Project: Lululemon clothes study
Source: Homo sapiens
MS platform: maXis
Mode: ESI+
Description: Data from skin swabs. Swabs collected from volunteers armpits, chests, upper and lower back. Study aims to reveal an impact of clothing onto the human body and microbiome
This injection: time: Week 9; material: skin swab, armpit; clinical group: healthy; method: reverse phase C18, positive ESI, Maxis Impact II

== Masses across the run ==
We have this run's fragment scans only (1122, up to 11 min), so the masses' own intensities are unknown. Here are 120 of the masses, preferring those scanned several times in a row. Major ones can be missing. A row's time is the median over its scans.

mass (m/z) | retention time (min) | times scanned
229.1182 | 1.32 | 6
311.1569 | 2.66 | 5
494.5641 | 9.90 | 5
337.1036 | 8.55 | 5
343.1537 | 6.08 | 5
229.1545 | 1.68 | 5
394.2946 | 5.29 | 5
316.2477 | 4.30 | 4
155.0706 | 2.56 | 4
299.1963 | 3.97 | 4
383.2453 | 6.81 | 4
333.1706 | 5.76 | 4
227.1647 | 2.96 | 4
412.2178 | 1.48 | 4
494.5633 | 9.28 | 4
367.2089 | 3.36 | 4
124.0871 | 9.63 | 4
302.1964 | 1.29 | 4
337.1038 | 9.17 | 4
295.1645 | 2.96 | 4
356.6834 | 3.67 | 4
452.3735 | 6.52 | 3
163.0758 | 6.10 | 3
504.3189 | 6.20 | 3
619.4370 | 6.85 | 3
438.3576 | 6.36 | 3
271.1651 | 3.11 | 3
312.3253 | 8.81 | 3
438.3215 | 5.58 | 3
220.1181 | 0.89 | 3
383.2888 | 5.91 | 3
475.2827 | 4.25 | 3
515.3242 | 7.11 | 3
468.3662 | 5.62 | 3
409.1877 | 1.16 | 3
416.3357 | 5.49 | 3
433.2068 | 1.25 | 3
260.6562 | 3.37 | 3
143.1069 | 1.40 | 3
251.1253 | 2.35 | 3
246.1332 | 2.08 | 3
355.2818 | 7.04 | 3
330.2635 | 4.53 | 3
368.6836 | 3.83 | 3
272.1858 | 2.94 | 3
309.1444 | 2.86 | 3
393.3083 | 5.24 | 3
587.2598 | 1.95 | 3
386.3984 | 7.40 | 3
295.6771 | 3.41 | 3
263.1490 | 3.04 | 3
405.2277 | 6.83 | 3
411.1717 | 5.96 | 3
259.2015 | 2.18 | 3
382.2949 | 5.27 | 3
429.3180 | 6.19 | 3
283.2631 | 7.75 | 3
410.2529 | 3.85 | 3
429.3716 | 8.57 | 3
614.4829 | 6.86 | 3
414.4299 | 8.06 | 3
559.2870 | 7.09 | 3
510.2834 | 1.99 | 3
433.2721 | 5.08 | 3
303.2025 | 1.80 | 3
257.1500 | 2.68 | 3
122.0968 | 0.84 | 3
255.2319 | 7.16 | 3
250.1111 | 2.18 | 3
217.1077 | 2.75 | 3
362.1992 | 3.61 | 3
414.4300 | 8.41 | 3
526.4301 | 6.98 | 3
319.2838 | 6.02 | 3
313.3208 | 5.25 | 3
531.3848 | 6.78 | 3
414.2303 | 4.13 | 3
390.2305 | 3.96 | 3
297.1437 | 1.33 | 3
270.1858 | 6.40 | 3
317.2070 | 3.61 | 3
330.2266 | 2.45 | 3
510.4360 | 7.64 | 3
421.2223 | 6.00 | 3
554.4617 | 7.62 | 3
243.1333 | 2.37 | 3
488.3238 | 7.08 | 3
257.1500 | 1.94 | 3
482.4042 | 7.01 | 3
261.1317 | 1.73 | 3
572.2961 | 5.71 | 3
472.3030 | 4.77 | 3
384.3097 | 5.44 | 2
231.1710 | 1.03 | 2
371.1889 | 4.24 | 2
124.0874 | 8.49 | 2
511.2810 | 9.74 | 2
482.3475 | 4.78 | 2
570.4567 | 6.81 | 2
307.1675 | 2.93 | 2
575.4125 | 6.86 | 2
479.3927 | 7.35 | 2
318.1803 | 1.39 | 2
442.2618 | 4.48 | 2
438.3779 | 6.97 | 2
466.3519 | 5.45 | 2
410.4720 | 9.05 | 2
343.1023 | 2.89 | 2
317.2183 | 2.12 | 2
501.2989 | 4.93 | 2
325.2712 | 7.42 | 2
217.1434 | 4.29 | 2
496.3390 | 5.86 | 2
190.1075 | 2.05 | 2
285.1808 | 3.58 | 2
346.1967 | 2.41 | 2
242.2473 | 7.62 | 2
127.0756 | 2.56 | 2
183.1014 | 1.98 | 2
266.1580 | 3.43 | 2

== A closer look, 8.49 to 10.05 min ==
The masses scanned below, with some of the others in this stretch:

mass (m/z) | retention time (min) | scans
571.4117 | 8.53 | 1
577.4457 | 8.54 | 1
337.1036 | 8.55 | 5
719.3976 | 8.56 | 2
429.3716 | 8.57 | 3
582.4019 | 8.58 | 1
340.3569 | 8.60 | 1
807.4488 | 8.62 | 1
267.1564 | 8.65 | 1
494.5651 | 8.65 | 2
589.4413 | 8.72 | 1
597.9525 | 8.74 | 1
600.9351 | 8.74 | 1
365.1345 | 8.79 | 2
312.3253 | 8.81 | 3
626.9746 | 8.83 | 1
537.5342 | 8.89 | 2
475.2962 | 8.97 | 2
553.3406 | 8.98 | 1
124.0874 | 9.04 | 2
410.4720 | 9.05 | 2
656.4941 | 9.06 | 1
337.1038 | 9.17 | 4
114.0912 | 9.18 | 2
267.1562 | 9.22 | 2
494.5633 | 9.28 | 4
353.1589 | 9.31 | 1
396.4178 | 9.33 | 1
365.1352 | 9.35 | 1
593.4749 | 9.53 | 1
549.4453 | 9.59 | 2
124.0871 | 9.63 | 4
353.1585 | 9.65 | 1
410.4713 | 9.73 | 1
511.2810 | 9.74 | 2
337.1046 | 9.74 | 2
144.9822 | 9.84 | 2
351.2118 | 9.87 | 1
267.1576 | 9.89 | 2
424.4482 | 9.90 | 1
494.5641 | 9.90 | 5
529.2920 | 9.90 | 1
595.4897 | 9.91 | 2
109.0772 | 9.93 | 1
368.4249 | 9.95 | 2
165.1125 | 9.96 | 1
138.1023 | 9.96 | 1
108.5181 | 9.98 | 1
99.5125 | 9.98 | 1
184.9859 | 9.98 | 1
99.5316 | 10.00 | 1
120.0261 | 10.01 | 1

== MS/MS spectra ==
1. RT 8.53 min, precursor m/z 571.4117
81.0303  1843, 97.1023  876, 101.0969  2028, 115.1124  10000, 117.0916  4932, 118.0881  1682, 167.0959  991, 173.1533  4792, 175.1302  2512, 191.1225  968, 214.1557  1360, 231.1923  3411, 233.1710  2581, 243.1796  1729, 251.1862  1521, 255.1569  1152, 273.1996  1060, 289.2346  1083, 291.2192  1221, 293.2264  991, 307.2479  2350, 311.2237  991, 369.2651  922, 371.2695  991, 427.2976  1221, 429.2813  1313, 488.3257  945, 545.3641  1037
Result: Small ions: 118.0881 C5H12NO2+, 97.1023 C7H13+.

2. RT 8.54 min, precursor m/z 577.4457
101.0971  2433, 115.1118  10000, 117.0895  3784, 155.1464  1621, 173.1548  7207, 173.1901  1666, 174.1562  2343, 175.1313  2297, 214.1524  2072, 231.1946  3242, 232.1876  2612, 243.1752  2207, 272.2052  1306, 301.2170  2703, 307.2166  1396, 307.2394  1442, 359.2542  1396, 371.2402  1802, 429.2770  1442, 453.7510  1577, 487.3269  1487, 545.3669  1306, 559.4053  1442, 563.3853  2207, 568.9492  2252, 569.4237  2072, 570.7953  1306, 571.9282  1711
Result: Best ion formula, uncertain: C35H61O6+.
Assigned peaks: 101.0971 C6H13O+; 115.1118 C7H15O+; 117.0895 C6H13O2+; 173.1548 C10H21O2+; 173.1901 C11H25O+; 175.1313 C9H19O3+; 231.1946 C13H27O3+; 243.1752 C17H23O+; 301.2170 C20H29O2+; 307.2394 C23H31+; 359.2542 C23H35O3+; 371.2402 C20H35O6+

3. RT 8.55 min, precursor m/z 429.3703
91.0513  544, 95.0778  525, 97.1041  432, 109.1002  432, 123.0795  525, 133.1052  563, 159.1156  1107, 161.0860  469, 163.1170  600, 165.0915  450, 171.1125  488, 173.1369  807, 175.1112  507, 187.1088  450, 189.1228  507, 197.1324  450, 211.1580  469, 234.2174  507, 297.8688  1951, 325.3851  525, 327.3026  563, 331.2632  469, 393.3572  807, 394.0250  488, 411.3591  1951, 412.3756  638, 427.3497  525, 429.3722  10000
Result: Best ion formula, uncertain: C29H49O2+.

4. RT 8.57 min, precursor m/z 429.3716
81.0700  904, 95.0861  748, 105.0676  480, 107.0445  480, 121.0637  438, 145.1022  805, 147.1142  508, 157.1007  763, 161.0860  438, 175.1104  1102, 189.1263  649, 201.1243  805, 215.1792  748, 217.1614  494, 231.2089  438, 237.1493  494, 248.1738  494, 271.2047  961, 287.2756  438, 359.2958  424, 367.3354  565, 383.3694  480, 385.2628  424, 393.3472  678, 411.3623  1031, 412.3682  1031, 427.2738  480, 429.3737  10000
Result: Ion formula C29H49O2+; adduct and structure open.
Assigned peaks: 81.0700 C6H9+; 95.0861 C7H11+; 121.0637 C8H9O+; 145.1022 C11H13+; 157.1007 C12H13+; 175.1104 C12H15O+; 189.1263 C13H17O+; 215.1792 C16H23+; 231.2089 C17H27+ (C12H22O2 lost); 271.2047 C19H27O+ (C10H22O lost); 287.2756 C21H35+ (C8H14O2 lost); 359.2958 C24H39O2+ (C5H10 lost); 367.3354 C27H43+ (C2H6O2 lost); 383.3694 C28H47+ (CH2O2 lost); 393.3472 C29H45+ (2 H2O lost); 411.3623 C29H47O+ (H2O lost); 429.3737 C29H49O2+ (precursor)

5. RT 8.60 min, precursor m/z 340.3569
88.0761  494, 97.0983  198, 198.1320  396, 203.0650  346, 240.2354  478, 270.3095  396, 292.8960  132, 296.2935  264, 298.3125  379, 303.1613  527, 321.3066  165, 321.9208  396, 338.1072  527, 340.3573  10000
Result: Mass differences fit C3H6 to 298.3125. Small ions: 88.0761 C4H10NO+.

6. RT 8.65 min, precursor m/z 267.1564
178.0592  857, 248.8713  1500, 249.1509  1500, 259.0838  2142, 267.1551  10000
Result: Ion formula C13H24NaO4+; adduct and structure open. A better scan would help confirm this.

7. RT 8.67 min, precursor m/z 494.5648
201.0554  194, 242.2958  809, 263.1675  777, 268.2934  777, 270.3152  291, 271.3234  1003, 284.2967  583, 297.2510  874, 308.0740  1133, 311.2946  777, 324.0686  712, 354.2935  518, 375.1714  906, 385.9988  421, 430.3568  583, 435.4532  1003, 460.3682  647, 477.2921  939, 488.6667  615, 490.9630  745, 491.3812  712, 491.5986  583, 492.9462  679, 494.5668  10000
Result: Best ion formula, uncertain: C34H72N+. A better scan would help confirm this.

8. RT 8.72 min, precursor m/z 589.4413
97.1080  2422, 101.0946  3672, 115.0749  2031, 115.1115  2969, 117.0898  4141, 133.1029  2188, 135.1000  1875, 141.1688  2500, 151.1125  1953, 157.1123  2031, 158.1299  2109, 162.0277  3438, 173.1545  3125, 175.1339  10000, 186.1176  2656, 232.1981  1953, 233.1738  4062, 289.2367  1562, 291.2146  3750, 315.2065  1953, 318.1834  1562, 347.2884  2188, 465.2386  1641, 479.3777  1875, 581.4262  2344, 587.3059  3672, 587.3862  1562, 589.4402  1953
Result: Small ions: 135.1000 C6H15O3+. Tentative formulas, best first: C31H61N2O8+ 0.10.

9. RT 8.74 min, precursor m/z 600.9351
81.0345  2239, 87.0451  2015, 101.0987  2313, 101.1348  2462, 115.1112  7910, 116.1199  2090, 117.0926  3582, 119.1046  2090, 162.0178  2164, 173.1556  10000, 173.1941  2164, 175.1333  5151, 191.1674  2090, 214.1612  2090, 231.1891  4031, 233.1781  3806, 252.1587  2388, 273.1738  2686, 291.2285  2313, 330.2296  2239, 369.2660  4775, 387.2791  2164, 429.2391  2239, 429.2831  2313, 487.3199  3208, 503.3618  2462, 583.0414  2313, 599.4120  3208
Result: Small ions: 173.1556 C10H21O2+, 117.0926 C6H13O2+, 116.1199 C5H14N3+, 87.0451 C4H7O2+.

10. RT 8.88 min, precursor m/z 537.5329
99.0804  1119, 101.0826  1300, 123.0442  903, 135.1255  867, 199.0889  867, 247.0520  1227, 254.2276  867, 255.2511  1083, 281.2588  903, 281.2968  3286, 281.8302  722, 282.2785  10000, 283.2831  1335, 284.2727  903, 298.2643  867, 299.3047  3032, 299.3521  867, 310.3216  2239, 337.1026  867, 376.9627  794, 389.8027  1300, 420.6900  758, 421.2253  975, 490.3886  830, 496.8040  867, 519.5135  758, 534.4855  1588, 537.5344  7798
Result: Tentatively N-[2-(hexadecanoylamino)ethyl]hexadecanamide, CCCCCCCCCCCCCCCC(=O)NCCNC(=O)CCCCCCCCCCCCCCC or a related isomer (C34H68N2O2, [M+H]+). Likely class: Fatty Acyls. A better scan would help confirm this.
Assigned peaks: 99.0804 C6H11O+; 123.0442 C7H7O2+; 281.2588 C17H33N2O+; 281.2968 C18H37N2+; 282.2785 C18H36NO+; 299.3047 C18H39N2O+; 537.5344 C34H69N2O2+ (precursor)

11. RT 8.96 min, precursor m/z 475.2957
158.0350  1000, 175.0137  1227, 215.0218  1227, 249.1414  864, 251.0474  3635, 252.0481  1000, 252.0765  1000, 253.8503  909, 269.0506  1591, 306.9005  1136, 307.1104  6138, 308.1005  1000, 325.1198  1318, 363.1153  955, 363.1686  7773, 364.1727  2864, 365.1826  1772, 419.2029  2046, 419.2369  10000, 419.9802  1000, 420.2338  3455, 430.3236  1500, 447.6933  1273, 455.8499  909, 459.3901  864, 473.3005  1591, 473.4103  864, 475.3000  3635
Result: Best ion formula, uncertain: C28H44O4P+.
Possible structures for C28H43O4P [M+H]+ (probability): CC(C)(C)CC(C)(C)c1ccc(OP(=O)(O)Oc2ccc(C(C)(C)CC(C)(C)C)cc2)cc1: 0.09; bis(2,4-ditert-butylphenyl) hydrogen phosphate, CC(C)(C)c1ccc(OP(=O)(O)Oc2ccc(C(C)(C)C)cc2C(C)(C)C)c(C(C)(C)C)c1: 0.05; none of these: 0.86
Assigned peaks: 175.0137 C6H8O4P+; 307.1104 C16H20O4P+ (C12H24 lost); 363.1686 C20H28O4P+ (C8H16 lost); 419.2369 C24H36O4P+ (C4H8 lost); 475.3000 C28H44O4P+ (precursor)

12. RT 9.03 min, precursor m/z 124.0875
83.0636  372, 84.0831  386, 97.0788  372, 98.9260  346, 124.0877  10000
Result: Best ion formula, uncertain: C6H10N3+. A better scan would help confirm this.

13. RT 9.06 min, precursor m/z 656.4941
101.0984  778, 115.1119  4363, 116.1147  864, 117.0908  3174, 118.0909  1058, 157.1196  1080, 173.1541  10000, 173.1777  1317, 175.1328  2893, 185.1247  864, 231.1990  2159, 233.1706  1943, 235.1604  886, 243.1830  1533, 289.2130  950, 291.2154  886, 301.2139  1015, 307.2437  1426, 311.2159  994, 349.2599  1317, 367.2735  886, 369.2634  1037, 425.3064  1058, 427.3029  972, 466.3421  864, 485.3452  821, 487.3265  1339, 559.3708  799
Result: Best ion formula, uncertain: C33H70NO11+.
Assigned peaks: 115.1119 C7H15O+; 117.0908 C6H13O2+; 173.1541 C10H21O2+; 175.1328 C9H19O3+; 289.2130 C19H29O2+; 291.2154 C15H31O5+; 301.2139 C20H29O2+; 307.2437 C23H31+; 349.2599 C18H37O6+; 367.2735 C18H39O7+; 425.3064 C21H45O8+; 466.3421 C23H48NO8+ (C10H22O3 lost)

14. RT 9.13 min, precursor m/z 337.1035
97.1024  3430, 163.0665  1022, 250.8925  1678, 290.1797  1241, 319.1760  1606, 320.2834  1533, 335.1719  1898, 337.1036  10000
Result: Best ion formula, uncertain: C18H18NaO5+. Another ion of the same compound would help confirm this.

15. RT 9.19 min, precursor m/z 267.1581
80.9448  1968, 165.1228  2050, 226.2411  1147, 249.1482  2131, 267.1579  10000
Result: Best ion formula, uncertain: C15H23O4+.

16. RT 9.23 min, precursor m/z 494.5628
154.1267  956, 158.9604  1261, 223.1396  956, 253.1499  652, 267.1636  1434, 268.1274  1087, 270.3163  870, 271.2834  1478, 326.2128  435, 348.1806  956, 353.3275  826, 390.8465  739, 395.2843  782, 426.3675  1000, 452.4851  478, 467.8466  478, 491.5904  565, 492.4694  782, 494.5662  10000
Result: Best ion formula, uncertain: C34H72N+. A better scan would help confirm this.

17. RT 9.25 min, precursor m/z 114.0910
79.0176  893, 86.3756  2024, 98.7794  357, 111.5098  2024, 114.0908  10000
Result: Ion formula C6H12NO+; adduct and structure open. A better scan would help confirm this.

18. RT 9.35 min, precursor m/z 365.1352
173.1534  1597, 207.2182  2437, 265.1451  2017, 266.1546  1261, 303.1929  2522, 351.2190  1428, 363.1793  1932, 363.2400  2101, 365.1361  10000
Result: Best ion formula, uncertain: C20H22NaO5+. Another ion of the same compound would help confirm this.

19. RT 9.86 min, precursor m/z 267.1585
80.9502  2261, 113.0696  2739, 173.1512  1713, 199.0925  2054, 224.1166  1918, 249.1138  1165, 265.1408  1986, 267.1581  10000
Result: Best ion formula, uncertain: C13H24NaO4+. A better scan would help confirm this.

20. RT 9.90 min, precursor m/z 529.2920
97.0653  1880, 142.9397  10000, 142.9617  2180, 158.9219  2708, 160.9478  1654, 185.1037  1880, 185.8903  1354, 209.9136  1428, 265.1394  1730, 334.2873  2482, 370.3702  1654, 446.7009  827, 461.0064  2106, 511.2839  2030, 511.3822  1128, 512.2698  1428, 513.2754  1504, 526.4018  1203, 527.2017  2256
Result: Mass differences fit NH3 to 512.2698, H2O to 511.2839.

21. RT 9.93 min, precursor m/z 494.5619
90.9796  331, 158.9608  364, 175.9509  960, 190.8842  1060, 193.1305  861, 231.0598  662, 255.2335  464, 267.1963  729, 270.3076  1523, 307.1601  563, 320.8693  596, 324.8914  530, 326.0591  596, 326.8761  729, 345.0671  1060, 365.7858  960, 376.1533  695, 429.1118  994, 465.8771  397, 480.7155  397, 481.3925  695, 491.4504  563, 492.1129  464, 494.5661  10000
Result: Best ion formula, uncertain: C34H72N+. A better scan would help confirm this.

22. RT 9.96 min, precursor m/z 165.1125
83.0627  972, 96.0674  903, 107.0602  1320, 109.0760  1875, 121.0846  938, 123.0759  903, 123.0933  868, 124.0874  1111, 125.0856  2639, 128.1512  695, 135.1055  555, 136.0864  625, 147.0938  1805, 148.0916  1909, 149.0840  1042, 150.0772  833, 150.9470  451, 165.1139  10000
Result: Ion formula C8H13N4+; adduct and structure open. A better scan would help confirm this.

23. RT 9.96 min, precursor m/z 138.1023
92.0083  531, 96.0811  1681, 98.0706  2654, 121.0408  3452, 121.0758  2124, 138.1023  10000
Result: Likely formula C7H11N3 ([M+H]+, ion C7H12N3+).
Assigned peaks: 96.0811 C6H10N+ (CH2N2 lost); 98.0706 C4H8N3+ (C3H4 lost); 121.0758 C7H9N2+ (NH3 lost); 138.1023 C7H12N3+ (precursor)

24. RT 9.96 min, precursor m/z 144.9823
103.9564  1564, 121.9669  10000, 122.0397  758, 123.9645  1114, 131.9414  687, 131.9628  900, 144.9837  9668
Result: Likely chromium adduct ion: CrC2H7NO3+.

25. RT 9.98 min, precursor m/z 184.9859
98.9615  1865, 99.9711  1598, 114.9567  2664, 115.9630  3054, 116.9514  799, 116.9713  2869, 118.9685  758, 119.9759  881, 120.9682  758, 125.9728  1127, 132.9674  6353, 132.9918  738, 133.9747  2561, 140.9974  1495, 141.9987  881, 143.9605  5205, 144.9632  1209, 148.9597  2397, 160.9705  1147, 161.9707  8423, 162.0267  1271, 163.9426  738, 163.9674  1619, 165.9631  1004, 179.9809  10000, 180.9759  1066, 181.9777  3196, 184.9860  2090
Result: Likely inorganic or metal-containing ion.

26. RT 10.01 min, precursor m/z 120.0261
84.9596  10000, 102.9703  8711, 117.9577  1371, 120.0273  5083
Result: Likely inorganic or metal-containing ion. A better scan would help confirm this.

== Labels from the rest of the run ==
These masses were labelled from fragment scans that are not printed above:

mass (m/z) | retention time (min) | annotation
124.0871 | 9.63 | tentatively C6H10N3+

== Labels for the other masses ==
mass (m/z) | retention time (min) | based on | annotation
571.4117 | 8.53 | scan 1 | unlabelled
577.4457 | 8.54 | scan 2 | tentatively C35H61O6+
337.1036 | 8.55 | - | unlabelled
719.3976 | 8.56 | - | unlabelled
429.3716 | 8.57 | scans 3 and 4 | tentatively C29H49O2+
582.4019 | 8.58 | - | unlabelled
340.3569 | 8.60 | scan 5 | unlabelled
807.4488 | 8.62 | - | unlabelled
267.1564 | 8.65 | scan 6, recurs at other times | probably C13H24NaO4+ (perhaps background, or a peak's tail)
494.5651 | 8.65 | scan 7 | tentatively C34H72N+
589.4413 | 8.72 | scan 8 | unlabelled
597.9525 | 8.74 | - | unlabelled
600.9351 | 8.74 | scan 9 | unlabelled
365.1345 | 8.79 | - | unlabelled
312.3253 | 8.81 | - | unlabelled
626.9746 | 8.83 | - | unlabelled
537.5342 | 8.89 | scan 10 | tentatively N-[2-(hexadecanoylamino)ethyl]hexadecanamide or an isomer, C34H68N2O2 [M+H]+, usually a lab contaminant
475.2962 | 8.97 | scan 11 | tentatively C28H44O4P+
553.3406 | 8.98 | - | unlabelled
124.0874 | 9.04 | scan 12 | tentatively C6H10N3+
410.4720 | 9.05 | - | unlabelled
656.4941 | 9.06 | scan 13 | tentatively C33H70NO11+
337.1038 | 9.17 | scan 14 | tentatively C18H18NaO5+
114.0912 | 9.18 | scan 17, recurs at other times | probably C6H12NO+ (perhaps background, or a peak's tail)
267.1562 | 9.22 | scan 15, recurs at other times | tentatively C15H23O4+ (perhaps background, or a peak's tail)
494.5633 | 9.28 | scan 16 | tentatively C34H72N+
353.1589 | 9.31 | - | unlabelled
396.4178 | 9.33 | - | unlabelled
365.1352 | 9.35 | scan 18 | tentatively C20H22NaO5+
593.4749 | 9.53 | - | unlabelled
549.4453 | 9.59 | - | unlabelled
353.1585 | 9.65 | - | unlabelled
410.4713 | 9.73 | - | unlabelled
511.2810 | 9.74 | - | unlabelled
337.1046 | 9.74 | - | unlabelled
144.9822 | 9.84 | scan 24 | probably a chromium adduct ion
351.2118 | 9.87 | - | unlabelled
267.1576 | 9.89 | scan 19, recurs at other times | tentatively C13H24NaO4+ (perhaps background, or a peak's tail)
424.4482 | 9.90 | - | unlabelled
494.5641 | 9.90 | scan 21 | tentatively C34H72N+
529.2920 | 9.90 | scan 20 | unlabelled
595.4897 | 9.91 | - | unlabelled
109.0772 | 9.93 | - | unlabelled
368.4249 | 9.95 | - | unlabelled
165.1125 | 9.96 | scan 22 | probably C8H13N4+
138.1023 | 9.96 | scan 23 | probably C7H11N3 [M+H]+
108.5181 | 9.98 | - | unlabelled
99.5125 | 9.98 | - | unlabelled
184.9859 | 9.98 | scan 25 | probably an inorganic or metal-containing ion
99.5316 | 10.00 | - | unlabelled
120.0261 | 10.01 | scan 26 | probably an inorganic or metal-containing ion